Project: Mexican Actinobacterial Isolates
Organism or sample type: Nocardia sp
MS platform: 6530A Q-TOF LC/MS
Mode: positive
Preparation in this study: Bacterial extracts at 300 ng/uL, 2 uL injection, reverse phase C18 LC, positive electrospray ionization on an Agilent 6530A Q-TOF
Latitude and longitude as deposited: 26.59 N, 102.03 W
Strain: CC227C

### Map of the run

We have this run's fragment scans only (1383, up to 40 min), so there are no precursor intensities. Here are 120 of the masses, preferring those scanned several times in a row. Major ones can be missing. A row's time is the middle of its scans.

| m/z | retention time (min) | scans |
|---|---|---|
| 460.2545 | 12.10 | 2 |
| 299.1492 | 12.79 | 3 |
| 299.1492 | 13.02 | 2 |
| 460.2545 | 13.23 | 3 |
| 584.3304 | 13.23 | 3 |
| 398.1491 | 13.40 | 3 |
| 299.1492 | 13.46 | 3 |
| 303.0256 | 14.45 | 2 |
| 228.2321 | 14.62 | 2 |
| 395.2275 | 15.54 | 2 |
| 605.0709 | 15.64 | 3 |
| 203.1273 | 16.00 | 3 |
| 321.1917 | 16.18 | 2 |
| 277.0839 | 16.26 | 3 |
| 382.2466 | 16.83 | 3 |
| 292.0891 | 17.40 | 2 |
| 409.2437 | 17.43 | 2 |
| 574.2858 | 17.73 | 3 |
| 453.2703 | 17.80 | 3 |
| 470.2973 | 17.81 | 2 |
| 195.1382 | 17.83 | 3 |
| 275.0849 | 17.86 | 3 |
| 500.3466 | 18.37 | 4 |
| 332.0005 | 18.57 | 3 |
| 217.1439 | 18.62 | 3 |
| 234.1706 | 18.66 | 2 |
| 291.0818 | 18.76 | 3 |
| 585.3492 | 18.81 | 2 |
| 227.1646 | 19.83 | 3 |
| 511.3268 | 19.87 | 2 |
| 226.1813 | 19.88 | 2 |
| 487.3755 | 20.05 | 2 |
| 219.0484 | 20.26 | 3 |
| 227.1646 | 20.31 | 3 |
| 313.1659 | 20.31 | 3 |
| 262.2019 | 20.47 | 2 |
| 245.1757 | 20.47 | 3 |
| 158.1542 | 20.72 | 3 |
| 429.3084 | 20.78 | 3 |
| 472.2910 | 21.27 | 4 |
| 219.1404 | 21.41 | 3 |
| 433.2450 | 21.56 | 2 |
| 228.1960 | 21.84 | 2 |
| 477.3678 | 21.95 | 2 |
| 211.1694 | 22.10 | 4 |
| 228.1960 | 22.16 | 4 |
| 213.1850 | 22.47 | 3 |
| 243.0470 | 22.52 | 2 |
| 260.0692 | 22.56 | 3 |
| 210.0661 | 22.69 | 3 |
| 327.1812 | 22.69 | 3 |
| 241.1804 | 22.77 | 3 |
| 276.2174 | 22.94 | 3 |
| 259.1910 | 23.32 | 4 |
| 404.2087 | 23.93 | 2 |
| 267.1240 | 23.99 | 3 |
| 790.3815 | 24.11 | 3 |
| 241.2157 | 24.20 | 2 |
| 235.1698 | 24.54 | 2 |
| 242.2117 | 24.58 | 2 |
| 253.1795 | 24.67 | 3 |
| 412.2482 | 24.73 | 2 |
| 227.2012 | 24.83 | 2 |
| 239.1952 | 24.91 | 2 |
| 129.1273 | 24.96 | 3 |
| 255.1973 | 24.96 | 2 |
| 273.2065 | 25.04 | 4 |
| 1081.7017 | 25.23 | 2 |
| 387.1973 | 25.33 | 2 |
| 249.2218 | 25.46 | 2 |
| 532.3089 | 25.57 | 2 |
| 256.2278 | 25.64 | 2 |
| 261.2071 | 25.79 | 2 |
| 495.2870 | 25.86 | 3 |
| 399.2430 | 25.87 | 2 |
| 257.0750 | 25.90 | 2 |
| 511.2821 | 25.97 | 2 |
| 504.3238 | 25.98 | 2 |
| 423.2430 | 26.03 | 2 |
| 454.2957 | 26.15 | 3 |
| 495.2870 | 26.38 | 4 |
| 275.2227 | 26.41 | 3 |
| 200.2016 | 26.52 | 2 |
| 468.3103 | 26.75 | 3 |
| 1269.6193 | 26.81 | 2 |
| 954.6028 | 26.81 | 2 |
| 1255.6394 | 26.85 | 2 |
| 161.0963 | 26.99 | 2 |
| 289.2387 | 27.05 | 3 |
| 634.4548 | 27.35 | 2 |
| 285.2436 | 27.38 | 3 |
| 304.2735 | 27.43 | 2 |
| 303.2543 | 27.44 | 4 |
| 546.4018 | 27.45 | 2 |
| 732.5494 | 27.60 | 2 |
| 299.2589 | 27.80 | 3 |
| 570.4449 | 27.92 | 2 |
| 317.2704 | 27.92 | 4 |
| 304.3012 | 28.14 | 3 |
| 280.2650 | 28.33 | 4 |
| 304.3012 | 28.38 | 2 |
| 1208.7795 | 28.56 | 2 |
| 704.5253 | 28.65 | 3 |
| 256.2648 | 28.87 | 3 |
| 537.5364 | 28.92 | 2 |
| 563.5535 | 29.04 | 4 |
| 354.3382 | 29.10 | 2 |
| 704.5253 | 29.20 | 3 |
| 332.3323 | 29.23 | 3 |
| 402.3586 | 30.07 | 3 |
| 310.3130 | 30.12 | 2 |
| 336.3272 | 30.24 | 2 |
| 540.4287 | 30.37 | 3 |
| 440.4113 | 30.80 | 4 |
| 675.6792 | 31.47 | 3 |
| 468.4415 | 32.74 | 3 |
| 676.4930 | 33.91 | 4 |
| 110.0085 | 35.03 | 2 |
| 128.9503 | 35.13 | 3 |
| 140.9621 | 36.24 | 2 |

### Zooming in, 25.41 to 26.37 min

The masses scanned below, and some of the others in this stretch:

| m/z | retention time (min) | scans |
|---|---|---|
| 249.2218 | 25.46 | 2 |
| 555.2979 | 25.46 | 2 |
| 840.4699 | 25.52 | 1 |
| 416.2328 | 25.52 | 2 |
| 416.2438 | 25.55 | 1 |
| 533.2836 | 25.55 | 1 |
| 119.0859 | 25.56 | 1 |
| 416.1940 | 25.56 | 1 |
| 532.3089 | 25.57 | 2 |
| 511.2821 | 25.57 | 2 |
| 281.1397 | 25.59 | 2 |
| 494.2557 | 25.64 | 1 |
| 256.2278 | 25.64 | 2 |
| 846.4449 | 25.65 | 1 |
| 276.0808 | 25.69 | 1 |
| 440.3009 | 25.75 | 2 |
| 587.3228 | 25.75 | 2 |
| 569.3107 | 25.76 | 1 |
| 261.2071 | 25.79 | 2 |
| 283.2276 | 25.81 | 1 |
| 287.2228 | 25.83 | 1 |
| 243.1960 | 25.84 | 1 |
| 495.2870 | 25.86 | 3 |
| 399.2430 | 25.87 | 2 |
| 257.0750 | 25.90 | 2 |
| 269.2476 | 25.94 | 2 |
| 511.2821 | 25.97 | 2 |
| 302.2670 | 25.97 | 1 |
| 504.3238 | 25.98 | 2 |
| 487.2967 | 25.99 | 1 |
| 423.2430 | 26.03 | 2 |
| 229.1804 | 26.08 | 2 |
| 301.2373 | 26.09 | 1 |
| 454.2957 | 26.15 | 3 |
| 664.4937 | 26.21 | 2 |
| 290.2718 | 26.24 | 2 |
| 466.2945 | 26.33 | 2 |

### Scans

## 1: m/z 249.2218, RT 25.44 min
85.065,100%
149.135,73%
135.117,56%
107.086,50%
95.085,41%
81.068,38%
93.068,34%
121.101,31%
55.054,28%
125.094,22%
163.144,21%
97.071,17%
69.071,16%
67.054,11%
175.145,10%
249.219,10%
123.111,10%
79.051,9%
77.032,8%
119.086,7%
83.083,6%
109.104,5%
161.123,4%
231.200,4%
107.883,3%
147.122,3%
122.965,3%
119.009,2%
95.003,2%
Ion C17H29O+, likely [M+H]+ of C17H28O; structure open. Estimated probability 0.90.
Peak assignments:
  249.219: C17H29O+ precursor
  135.117: C10H15+ (loss of C7H14O)
  125.094: C8H13O+ (loss of C9H16)
  121.101: C9H13+ (loss of C8H16O)
  119.086: C9H11+ (loss of C8H18O)
  107.086: C8H11+ (loss of C9H18O)
  95.085: C7H11+ (loss of C10H18O)
  93.068: C7H9+ (loss of C10H20O)
  85.065: C5H9O+ (loss of C12H20)
  69.071: C5H9+ (loss of C12H20O)
  67.054: C5H7+ (loss of C12H22O)
  55.054: C4H7+ (loss of C13H22O)

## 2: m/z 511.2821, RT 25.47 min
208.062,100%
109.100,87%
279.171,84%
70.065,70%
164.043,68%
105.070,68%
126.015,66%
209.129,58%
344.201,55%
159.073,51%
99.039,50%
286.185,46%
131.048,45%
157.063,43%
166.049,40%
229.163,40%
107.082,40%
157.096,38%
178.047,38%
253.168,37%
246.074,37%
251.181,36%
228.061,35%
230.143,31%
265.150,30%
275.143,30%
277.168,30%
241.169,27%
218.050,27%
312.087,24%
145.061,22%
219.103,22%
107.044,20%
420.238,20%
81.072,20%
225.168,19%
Fragments with one fitting formula: 70.065 C4H8N+.

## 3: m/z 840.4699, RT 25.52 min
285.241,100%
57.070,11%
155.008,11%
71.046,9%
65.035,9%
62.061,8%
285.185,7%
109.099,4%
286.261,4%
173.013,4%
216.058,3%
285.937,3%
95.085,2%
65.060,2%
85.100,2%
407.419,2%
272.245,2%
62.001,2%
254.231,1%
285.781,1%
Fragments with one fitting formula: 62.061 C2H8NO+, 57.070 C4H9+.

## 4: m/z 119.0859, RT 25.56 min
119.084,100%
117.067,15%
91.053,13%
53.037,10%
Ion formula C9H11+; adduct and structure open. Estimated probability 0.97.
Peak assignments:
  119.084: C9H11+ precursor
  91.053: C7H7+ (loss of C2H4)
  53.037: C4H5+ (loss of C5H6)

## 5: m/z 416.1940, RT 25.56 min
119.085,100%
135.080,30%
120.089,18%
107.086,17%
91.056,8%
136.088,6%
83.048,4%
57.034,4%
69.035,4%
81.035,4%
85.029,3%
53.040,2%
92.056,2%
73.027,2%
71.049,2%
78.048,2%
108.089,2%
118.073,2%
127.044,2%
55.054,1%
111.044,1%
Best ion formula, uncertain: C19H30NO9+. This spectrum alone may not be enough to confirm it. Estimated probability 0.62.
Peak assignments:
  135.080: C9H11O+
  119.085: C9H11+
  107.086: C8H11+
  91.056: C7H7+
  83.048: C5H7O+
  57.034: C3H5O+

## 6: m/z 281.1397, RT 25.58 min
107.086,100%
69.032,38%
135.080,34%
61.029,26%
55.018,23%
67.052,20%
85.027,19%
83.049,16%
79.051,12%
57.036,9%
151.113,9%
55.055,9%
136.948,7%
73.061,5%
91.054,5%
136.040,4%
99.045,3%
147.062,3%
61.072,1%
Ion formula C15H21O5+; adduct and structure open. Estimated probability 1.00.
Peak assignments:
  151.113: C10H15O+ (loss of C5H6O4)
  135.080: C9H11O+ (loss of C6H10O4)
  107.086: C8H11+ (loss of C7H10O5)
  91.054: C7H7+ (loss of C8H14O5)
  85.027: C4H5O2+ (loss of C11H16O3)
  83.049: C5H7O+ (loss of C10H14O4)
  69.032: C4H5O+
  61.029: C2H5O2+
  55.055: C4H7+
  55.018: C3H3O+
Structure candidates for C15H22O6 [M+H-H2O]+, most likely first:
  18% Cc1ccc(C2OC(CO)C(O)C(C(O)CO)O2)cc1C
  8% Cc1ccc(C2OCC(O)C(C(O)C(O)CO)O2)cc1C
  74% none of these

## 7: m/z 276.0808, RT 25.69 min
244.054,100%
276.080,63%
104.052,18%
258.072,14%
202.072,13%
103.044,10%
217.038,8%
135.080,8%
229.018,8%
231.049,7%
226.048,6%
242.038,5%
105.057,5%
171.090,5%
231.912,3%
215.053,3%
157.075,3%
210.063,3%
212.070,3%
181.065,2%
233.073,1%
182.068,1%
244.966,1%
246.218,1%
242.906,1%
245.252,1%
Likely Collismycin A, COc1cc(-c2ccccn2)nc(C=NO)c1SC (C13H13N3O2S, [M+H]+). Estimated probability 0.83.
Peak assignments:
  276.080: C13H14N3O2S+ precursor
  258.072: C13H12N3OS+ (loss of H2O)
  244.054: C12H10N3OS+ (loss of CH4O)
  242.038: C12H8N3OS+
  171.090: C11H11N2+ (loss of C2H3NO2S)
  135.080: C9H11O+ (loss of C4H3N3OS)
Structure candidates for C13H13N3O2S [M+H]+, most likely first:
  83% Collismycin A, COc1cc(-c2ccccn2)nc(C=NO)c1SC
  17% none of these

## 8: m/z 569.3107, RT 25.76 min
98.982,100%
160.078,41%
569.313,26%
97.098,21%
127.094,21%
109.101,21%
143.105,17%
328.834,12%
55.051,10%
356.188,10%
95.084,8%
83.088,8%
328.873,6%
Ion formula C26H50O11P+; adduct and structure open. This ion alone may not settle the call. Estimated probability 0.96.
Peak assignments:
  569.313: C26H50O11P+ precursor
  143.105: C8H15O2+
  109.101: C8H13+
  98.982: H4O4P+
  95.084: C7H11+

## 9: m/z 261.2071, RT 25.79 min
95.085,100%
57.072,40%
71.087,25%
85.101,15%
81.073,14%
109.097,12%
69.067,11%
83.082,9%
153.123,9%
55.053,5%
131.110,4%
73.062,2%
Best ion formula, uncertain: C14H29O4+. This ion alone may not settle the call. Estimated probability 0.75.
Peak assignments:
  95.085: C7H11+
  85.101: C6H13+ (loss of C8H16O4)
  71.087: C5H11+ (loss of C9H18O4)
  55.053: C4H7+

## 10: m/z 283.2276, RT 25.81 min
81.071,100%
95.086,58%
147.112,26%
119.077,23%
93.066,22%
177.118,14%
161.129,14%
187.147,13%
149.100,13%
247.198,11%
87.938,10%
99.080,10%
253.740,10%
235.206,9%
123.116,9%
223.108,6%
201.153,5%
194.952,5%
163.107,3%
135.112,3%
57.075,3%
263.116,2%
Tentative formulas, best first: C17H31O3+, score 0.28. Fragments with one fitting formula: 81.071 C6H9+.

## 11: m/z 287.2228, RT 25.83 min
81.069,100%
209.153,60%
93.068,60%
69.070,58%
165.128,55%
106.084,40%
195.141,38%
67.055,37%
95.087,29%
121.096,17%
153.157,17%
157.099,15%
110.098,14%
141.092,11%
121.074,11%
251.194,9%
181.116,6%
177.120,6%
Best ion formula, uncertain: C16H31O4+. Estimated probability 0.89.
Peak assignments:
  209.153: C13H21O2+
  157.099: C12H13+
  141.092: C8H13O2+ (loss of C8H18O2)
  95.087: C7H11+ (loss of C9H20O4)
  81.069: C6H9+
  69.070: C5H9+
  67.055: C5H7+

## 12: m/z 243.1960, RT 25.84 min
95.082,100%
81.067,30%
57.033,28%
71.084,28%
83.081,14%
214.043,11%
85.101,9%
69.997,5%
Best ion formula, uncertain: C14H27O3+. Some main peaks are unassigned, so the spectrum may be mixed.

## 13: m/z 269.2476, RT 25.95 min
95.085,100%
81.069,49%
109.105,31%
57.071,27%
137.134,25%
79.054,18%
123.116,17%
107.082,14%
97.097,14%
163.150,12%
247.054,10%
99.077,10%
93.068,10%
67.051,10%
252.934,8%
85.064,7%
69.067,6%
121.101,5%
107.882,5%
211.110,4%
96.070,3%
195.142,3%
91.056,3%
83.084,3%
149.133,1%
Ion formula C17H33O2+; adduct and structure open. Estimated probability 1.00.
Peak assignments:
  137.134: C10H17+ (loss of C7H16O2)
  123.116: C9H15+ (loss of C8H18O2)
  121.101: C9H13+
  95.085: C7H11+ (loss of C10H22O2)
  93.068: C7H9+
  85.064: C5H9O+ (loss of C12H24O)
  81.069: C6H9+ (loss of C11H24O2)
  79.054: C6H7+
  57.071: C4H9+

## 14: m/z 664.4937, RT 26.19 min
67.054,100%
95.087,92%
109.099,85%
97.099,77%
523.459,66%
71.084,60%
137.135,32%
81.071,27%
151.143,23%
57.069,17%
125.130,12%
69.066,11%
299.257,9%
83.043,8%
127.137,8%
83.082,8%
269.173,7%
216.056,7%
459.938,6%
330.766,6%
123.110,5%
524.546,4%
Ion C35H71NO8P+, likely [M+H]+ of C35H70NO8P; structure open. Estimated probability 0.73. Class: Glycerophospholipids.
Peak assignments:
  299.257: C18H35O3+
  269.173: C15H25O4+
  109.099: C8H13+
  97.099: C7H13+
  95.087: C7H11+
  81.071: C6H9+
  71.084: C5H11+
  67.054: C5H7+
  57.069: C4H9+

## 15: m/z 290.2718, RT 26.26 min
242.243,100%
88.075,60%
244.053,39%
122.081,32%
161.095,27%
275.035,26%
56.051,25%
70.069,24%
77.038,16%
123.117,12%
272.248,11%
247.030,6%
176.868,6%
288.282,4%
Fragments with one fitting formula: 88.075 C4H10NO+, 56.051 C3H6N+.

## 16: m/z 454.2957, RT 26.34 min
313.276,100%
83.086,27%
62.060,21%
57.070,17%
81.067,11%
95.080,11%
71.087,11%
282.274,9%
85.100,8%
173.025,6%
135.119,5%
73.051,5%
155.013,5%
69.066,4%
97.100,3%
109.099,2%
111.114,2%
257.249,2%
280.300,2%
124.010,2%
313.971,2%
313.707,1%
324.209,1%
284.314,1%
Lipid: LPE 16:0 (C21H44NO7P, [M+H]+). Branching and the place of the chain on the backbone are not determined.
Peak assignments:
  313.276: C19H37O3+ (loss of C2H8NO4P)
  85.100: C6H13+
  83.086: C6H11+
  71.087: C5H11+
  62.060: C2H8NO+
  57.070: C4H9+

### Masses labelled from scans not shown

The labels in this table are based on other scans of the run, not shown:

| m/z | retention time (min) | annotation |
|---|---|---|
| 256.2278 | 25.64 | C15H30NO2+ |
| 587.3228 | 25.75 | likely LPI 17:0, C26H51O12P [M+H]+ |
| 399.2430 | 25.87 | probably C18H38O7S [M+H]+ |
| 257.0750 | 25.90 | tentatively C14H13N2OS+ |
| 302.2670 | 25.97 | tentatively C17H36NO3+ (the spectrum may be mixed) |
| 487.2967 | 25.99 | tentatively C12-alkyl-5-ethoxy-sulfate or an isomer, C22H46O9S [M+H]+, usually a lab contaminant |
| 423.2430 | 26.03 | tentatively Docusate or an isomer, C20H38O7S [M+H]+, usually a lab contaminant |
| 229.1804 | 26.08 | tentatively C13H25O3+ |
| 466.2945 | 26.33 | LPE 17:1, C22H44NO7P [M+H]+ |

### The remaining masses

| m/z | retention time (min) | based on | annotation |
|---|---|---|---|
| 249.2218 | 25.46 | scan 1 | probably C17H28O [M+H]+ |
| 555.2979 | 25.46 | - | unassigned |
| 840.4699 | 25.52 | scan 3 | unassigned |
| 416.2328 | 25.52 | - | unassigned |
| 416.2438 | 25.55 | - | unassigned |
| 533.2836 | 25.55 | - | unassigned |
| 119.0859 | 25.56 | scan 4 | C9H11+ |
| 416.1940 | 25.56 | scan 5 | tentatively C19H30NO9+ |
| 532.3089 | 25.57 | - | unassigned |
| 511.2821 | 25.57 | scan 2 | unassigned |
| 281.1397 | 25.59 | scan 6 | C15H21O5+ |
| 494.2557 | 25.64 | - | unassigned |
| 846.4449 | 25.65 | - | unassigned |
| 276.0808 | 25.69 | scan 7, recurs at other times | likely Collismycin A, C13H13N3O2S [M+H]+ (perhaps background, or a peak's tail) |
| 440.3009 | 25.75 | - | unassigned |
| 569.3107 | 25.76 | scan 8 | probably C26H50O11P+ |
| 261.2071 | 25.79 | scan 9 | tentatively C14H29O4+ |
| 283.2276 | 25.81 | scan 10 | unassigned |
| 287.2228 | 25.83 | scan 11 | tentatively C16H31O4+ |
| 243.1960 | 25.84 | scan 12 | tentatively C14H27O3+ (the spectrum may be mixed) |
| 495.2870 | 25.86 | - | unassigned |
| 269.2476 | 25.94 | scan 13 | C17H33O2+ |
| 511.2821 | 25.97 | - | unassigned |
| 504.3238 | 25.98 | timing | probably [M+NH4]+ of the molecule that gives 487.2967 (tentatively C12-alkyl-5-ethoxy-sulfate or an isomer), usually a lab contaminant |
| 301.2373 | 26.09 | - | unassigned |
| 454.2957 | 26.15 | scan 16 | LPE 16:0, C21H44NO7P [M+H]+ |
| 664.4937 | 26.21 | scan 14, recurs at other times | probably C35H70NO8P [M+H]+ (perhaps background, or a peak's tail) |
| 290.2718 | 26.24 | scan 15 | unassigned |

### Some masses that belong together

- At 25.99 min, 2 masses probably come from one molecule, tentatively C12-alkyl-5-ethoxy-sulfate or an isomer (C22H46O9S), usually a lab contaminant: 487.2967 [M+H]+ and 504.3238 [M+NH4]+.